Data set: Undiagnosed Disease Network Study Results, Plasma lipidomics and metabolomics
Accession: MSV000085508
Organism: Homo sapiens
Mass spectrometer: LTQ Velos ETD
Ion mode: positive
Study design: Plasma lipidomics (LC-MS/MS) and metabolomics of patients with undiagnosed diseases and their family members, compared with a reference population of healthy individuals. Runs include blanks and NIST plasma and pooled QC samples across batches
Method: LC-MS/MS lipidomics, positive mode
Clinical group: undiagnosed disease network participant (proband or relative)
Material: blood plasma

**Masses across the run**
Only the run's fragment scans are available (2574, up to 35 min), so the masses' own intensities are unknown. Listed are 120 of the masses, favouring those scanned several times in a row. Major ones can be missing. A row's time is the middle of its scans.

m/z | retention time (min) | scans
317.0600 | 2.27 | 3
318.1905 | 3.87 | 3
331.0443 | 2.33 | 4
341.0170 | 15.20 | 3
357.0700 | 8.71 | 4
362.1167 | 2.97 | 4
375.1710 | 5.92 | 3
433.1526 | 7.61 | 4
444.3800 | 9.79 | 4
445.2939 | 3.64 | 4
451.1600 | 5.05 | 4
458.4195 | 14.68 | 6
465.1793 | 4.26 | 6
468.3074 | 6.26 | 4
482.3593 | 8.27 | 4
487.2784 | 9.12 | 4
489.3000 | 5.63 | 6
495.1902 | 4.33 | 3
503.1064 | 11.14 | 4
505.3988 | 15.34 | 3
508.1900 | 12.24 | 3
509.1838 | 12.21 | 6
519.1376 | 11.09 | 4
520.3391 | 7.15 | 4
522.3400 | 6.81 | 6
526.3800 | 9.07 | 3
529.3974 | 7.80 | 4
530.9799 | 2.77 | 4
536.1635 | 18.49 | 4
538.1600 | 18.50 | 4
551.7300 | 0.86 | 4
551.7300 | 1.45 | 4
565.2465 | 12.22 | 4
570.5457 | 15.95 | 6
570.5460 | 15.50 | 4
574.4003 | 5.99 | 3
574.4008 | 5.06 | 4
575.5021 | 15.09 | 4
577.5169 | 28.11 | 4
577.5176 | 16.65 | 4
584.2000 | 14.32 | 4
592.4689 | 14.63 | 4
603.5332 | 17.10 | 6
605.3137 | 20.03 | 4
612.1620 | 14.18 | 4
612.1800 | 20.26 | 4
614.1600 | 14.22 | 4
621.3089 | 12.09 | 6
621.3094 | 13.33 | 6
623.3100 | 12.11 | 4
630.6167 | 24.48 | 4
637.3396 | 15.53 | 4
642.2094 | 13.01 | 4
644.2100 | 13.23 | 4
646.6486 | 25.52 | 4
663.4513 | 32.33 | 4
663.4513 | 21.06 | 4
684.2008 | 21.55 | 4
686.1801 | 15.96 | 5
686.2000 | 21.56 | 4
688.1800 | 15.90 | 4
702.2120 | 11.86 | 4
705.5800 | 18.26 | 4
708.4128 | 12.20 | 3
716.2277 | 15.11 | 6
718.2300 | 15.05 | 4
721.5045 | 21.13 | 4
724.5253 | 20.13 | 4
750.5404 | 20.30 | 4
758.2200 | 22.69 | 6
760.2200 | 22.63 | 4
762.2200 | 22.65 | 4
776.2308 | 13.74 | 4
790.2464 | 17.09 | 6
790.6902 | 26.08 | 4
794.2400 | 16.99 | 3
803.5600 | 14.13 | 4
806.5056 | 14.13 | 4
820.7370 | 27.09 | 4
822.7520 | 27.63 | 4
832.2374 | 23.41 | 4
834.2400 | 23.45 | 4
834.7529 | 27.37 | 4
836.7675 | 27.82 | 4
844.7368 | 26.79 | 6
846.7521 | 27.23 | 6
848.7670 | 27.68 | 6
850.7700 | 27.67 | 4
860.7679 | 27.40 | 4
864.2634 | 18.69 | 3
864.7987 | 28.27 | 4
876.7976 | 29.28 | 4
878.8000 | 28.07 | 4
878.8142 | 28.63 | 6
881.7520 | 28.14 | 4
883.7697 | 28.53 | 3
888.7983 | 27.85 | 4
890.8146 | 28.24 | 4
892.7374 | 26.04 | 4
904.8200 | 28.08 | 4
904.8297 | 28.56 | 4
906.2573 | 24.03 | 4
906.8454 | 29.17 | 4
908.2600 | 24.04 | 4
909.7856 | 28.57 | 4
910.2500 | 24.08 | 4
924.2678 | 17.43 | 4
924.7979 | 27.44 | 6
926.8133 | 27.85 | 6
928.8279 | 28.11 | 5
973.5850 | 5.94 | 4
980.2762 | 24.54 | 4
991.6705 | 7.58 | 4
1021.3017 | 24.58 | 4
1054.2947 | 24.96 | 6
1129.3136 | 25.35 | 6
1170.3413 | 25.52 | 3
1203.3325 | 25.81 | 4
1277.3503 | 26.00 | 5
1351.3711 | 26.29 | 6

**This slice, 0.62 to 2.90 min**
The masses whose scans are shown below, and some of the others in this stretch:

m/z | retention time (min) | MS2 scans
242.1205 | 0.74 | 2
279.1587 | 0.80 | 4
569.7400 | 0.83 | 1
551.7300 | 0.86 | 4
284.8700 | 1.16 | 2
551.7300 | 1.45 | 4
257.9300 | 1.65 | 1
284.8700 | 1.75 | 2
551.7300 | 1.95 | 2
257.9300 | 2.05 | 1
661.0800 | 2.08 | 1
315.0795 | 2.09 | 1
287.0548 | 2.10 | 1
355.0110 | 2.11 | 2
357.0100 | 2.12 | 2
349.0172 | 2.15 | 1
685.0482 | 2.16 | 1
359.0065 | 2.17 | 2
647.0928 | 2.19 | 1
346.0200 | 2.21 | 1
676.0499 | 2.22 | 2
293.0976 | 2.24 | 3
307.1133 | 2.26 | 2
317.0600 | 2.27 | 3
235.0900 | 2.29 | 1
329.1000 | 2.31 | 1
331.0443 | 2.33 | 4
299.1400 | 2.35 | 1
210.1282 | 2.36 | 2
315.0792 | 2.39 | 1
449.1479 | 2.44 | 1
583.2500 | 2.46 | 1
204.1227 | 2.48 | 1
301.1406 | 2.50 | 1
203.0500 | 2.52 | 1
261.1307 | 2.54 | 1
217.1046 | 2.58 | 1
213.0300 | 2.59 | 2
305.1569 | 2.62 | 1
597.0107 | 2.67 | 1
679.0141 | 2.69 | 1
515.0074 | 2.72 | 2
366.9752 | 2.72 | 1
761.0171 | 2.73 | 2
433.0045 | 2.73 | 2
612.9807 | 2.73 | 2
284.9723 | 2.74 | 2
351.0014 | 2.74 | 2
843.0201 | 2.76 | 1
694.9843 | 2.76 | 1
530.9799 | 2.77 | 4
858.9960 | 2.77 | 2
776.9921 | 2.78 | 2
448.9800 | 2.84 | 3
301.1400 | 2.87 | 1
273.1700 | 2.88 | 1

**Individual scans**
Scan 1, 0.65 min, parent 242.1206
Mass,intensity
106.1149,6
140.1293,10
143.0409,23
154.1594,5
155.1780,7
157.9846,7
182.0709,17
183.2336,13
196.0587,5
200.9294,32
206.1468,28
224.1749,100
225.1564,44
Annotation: Ion formula probably C12H20NO2S+. A better scan would help confirm this. Much of the strong signal is not assigned to this ion.

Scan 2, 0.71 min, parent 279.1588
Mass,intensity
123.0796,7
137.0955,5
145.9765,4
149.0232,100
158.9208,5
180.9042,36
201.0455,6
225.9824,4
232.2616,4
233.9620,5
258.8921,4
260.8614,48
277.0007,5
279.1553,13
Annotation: Ion C16H23O4+, likely [M+H]+ of C16H22O4; structure open. Class: Benzene and substituted derivatives.
Peaks: 123.0796 = C8H11O+; 137.0955 = C9H13O+; 149.0232 = C8H5O3+

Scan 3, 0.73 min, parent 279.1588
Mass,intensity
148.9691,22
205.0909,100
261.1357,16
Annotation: Ion formula probably C16H23O4+. A better scan would help confirm this. Much of the strong signal is not assigned to this ion.

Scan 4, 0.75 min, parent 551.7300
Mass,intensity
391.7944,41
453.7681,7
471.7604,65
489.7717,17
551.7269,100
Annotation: Likely inorganic or metal-containing ion.

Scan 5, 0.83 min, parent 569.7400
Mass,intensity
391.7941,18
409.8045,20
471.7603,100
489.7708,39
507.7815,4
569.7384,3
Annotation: Likely inorganic or metal-containing ion.

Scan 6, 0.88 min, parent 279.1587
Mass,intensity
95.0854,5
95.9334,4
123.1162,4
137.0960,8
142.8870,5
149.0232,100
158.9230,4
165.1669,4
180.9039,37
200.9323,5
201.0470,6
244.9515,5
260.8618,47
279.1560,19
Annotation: Ion C16H23O4+, likely [M+H]+ of C16H22O4; structure open.
Peaks: 95.0854 = C7H11+; 123.1162 = C9H15+; 137.0960 = C9H13O+; 149.0232 = C8H5O3+; 279.1560 = C16H23O4+ (precursor)

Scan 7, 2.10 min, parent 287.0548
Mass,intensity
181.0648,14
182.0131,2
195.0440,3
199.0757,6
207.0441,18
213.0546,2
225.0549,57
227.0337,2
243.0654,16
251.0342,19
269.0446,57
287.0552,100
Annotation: The ion is best explained as C15H11O6+.
Peaks: 181.0648 = C13H9O+; 195.0440 = C13H7O2+; 199.0757 = C13H11O2+; 225.0549 = C14H9O3+; 227.0337 = C13H7O4+; 243.0654 = C14H11O4+; 269.0446 = C15H9O5+; 287.0552 = C15H11O6+ (precursor)

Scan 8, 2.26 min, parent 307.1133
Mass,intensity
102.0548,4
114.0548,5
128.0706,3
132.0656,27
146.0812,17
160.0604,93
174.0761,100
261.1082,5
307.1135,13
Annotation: Ion C11H19N2O8+, likely [M+H]+ of C11H18N2O8; structure open.
Peaks: 114.0548 = C5H8NO2+; 132.0656 = C5H10NO3+; 146.0812 = C6H12NO3+; 160.0604 = C6H10NO4+; 174.0761 = C7H12NO4+; 261.1082 = C10H17N2O6+; 307.1135 = C11H19N2O8+ (precursor)
Chance of each structure for C11H18N2O8 [M+H]+: CC(C(=O)O)N(CCN(CC(=O)O)CC(=O)O)CC(=O)O 0.14; COC(=O)CN(CCN(CC(=O)O)CC(=O)O)CC(=O)O (in silico) 0.04; CC(CN(CC(=O)O)CC(=O)O)N(CC(=O)O)CC(=O)O 0.03; other 0.79

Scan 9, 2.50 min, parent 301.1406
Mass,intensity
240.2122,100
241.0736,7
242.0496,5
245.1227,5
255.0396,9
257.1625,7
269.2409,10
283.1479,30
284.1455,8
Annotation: Ion formula C16H22NaO4+; adduct and structure open. This ion alone may not settle the call. Much of the strong signal is not assigned to this ion.

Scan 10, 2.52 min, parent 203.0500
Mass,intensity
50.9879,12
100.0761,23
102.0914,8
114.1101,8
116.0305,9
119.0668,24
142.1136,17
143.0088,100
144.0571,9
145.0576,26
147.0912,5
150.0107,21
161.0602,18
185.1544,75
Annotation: By mass alone: 100.0761 C5H10NO+. No formula scored well. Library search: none.

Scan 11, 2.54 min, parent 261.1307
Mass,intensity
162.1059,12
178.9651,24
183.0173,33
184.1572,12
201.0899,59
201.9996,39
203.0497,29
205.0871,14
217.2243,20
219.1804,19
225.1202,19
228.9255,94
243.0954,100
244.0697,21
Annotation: Ion formula probably C10H22NaO6+. This ion alone may not settle the call. Much of the strong signal is not assigned to this ion.

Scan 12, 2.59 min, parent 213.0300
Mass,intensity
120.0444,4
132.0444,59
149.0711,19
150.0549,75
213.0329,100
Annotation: Ion C8H9N2O3S+, likely [M+H]+ of C8H8N2O3S; structure open.
Peaks: 120.0444 = C7H6NO+; 132.0444 = C8H6NO+; 149.0711 = C8H9N2O+; 150.0549 = C8H8NO2+; 213.0329 = C8H9N2O3S+ (precursor)

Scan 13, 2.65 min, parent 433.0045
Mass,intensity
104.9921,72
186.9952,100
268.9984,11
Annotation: Reads as salt cluster ion (C10H15O10Na6+).

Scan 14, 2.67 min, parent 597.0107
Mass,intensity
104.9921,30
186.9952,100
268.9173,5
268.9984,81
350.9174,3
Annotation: Reads as salt cluster ion (C14H21O14Na8+).

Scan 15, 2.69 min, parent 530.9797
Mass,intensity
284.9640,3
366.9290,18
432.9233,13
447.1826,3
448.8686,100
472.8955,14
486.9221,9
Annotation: Likely inorganic or metal-containing ion.

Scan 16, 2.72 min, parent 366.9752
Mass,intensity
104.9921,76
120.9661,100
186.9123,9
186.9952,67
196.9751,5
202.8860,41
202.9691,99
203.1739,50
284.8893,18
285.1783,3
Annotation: Reads as salt cluster ion (C8H12O8Na4K+).

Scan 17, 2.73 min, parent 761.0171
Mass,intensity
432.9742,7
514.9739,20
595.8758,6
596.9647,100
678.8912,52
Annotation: Reads as salt cluster ion (C18H27O18Na10+). A better scan would help confirm this.

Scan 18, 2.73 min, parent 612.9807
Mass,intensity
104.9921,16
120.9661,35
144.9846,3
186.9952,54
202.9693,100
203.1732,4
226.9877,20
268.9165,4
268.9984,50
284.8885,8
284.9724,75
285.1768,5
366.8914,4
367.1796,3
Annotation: Likely inorganic or metal-containing ion.

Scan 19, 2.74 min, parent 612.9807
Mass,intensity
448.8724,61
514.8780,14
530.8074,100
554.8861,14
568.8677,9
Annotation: Likely inorganic or metal-containing ion.

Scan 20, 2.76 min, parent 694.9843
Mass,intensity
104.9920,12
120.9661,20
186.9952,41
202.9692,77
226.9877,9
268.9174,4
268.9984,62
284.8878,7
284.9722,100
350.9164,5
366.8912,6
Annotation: Likely inorganic or metal-containing ion.

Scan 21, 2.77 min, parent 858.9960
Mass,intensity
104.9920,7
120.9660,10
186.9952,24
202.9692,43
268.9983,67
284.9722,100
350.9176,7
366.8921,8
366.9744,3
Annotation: Reads as salt cluster ion (C20H30O20Na10K+).

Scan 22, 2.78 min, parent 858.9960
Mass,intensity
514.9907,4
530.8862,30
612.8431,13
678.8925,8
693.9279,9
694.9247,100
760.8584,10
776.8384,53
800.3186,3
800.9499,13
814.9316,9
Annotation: Reads as salt cluster ion (C20H30O20Na10K+). A better scan would help confirm this.

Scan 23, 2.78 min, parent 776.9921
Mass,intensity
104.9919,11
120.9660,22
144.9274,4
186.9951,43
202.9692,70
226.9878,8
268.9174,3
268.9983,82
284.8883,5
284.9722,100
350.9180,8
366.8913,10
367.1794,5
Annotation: Reads as salt cluster ion (C16H27O20PNa9+).

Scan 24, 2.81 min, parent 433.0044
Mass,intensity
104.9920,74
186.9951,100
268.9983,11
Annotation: Reads as salt cluster ion (C10H15O10Na6+).

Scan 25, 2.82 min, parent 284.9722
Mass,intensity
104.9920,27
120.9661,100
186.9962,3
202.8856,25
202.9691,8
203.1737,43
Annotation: Reads as salt cluster ion (C6H9O6Na3K+).

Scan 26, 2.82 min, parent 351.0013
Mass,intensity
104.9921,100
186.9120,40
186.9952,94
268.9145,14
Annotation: Reads as salt cluster ion (C8H12O8Na5+).

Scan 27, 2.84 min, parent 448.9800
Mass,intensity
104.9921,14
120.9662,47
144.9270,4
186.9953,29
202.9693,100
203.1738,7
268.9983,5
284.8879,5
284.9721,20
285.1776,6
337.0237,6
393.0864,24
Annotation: Likely inorganic or metal-containing ion.

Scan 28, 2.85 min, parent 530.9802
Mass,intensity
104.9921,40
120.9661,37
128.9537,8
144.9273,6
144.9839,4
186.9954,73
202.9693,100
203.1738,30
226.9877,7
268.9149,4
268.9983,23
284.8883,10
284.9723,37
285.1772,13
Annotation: Likely inorganic or metal-containing ion.

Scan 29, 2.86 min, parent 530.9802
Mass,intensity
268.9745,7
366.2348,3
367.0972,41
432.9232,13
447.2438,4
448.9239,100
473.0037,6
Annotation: Likely inorganic or metal-containing ion. A better scan would help confirm this.

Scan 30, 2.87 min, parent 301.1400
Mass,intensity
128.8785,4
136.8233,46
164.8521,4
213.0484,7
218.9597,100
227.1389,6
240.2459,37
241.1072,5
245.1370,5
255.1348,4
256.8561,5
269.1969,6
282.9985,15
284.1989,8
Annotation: Ion formula probably C16H22NaO4+. A better scan would help confirm this. Much of the strong signal is not assigned to this ion.

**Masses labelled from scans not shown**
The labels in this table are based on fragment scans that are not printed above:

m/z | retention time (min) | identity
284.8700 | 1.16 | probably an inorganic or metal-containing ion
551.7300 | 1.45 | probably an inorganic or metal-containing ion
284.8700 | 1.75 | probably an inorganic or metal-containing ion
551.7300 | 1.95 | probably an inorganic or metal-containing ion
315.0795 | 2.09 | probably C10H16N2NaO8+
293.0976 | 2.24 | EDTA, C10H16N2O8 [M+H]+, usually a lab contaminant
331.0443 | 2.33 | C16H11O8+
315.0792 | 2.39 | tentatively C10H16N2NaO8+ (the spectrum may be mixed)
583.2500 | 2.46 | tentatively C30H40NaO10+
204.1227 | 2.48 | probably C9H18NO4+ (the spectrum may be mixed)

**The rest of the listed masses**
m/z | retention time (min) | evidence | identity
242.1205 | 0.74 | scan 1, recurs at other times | tentatively C12H20NO2S+ (the spectrum may be mixed) (perhaps background, or a peak's tail)
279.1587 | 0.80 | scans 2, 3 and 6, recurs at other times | probably C16H22O4 [M+H]+ (perhaps background, or a peak's tail)
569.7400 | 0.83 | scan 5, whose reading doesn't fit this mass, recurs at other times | not assigned (perhaps background, or a peak's tail)
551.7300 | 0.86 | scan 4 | probably an inorganic or metal-containing ion
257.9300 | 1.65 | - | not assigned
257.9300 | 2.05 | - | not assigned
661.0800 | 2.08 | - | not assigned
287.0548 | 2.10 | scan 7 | C15H11O6+
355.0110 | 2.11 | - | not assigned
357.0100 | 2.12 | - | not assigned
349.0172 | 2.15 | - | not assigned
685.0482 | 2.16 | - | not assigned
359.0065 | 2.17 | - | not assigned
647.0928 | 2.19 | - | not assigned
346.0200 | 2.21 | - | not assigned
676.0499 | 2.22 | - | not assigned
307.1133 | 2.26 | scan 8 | probably C11H18N2O8 [M+H]+
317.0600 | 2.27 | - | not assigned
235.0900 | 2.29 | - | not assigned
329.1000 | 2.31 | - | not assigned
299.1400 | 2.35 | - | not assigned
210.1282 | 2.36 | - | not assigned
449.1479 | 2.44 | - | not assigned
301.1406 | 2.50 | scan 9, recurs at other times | probably C16H22NaO4+ (the spectrum may be mixed) (perhaps background, or a peak's tail)
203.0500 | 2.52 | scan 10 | not assigned
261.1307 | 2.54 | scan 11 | tentatively C10H22NaO6+ (the spectrum may be mixed)
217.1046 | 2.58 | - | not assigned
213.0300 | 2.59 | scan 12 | probably C8H8N2O3S [M+H]+
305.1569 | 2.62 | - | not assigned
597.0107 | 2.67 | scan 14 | probably a salt cluster ion
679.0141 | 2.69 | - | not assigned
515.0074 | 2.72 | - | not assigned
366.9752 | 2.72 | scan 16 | probably a salt cluster ion
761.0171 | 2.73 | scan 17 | probably a salt cluster ion
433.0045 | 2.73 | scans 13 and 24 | probably a salt cluster ion
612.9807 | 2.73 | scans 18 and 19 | probably an inorganic or metal-containing ion
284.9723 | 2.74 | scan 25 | probably a salt cluster ion
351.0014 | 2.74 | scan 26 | probably a salt cluster ion
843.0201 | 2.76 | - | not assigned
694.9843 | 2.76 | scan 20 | probably an inorganic or metal-containing ion
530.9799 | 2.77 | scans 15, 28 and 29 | probably an inorganic or metal-containing ion
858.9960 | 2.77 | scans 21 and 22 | probably a salt cluster ion
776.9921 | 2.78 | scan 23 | probably a salt cluster ion
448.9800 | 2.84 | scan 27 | probably an inorganic or metal-containing ion
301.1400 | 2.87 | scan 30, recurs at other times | tentatively C16H22NaO4+ (the spectrum may be mixed) (perhaps background, or a peak's tail)
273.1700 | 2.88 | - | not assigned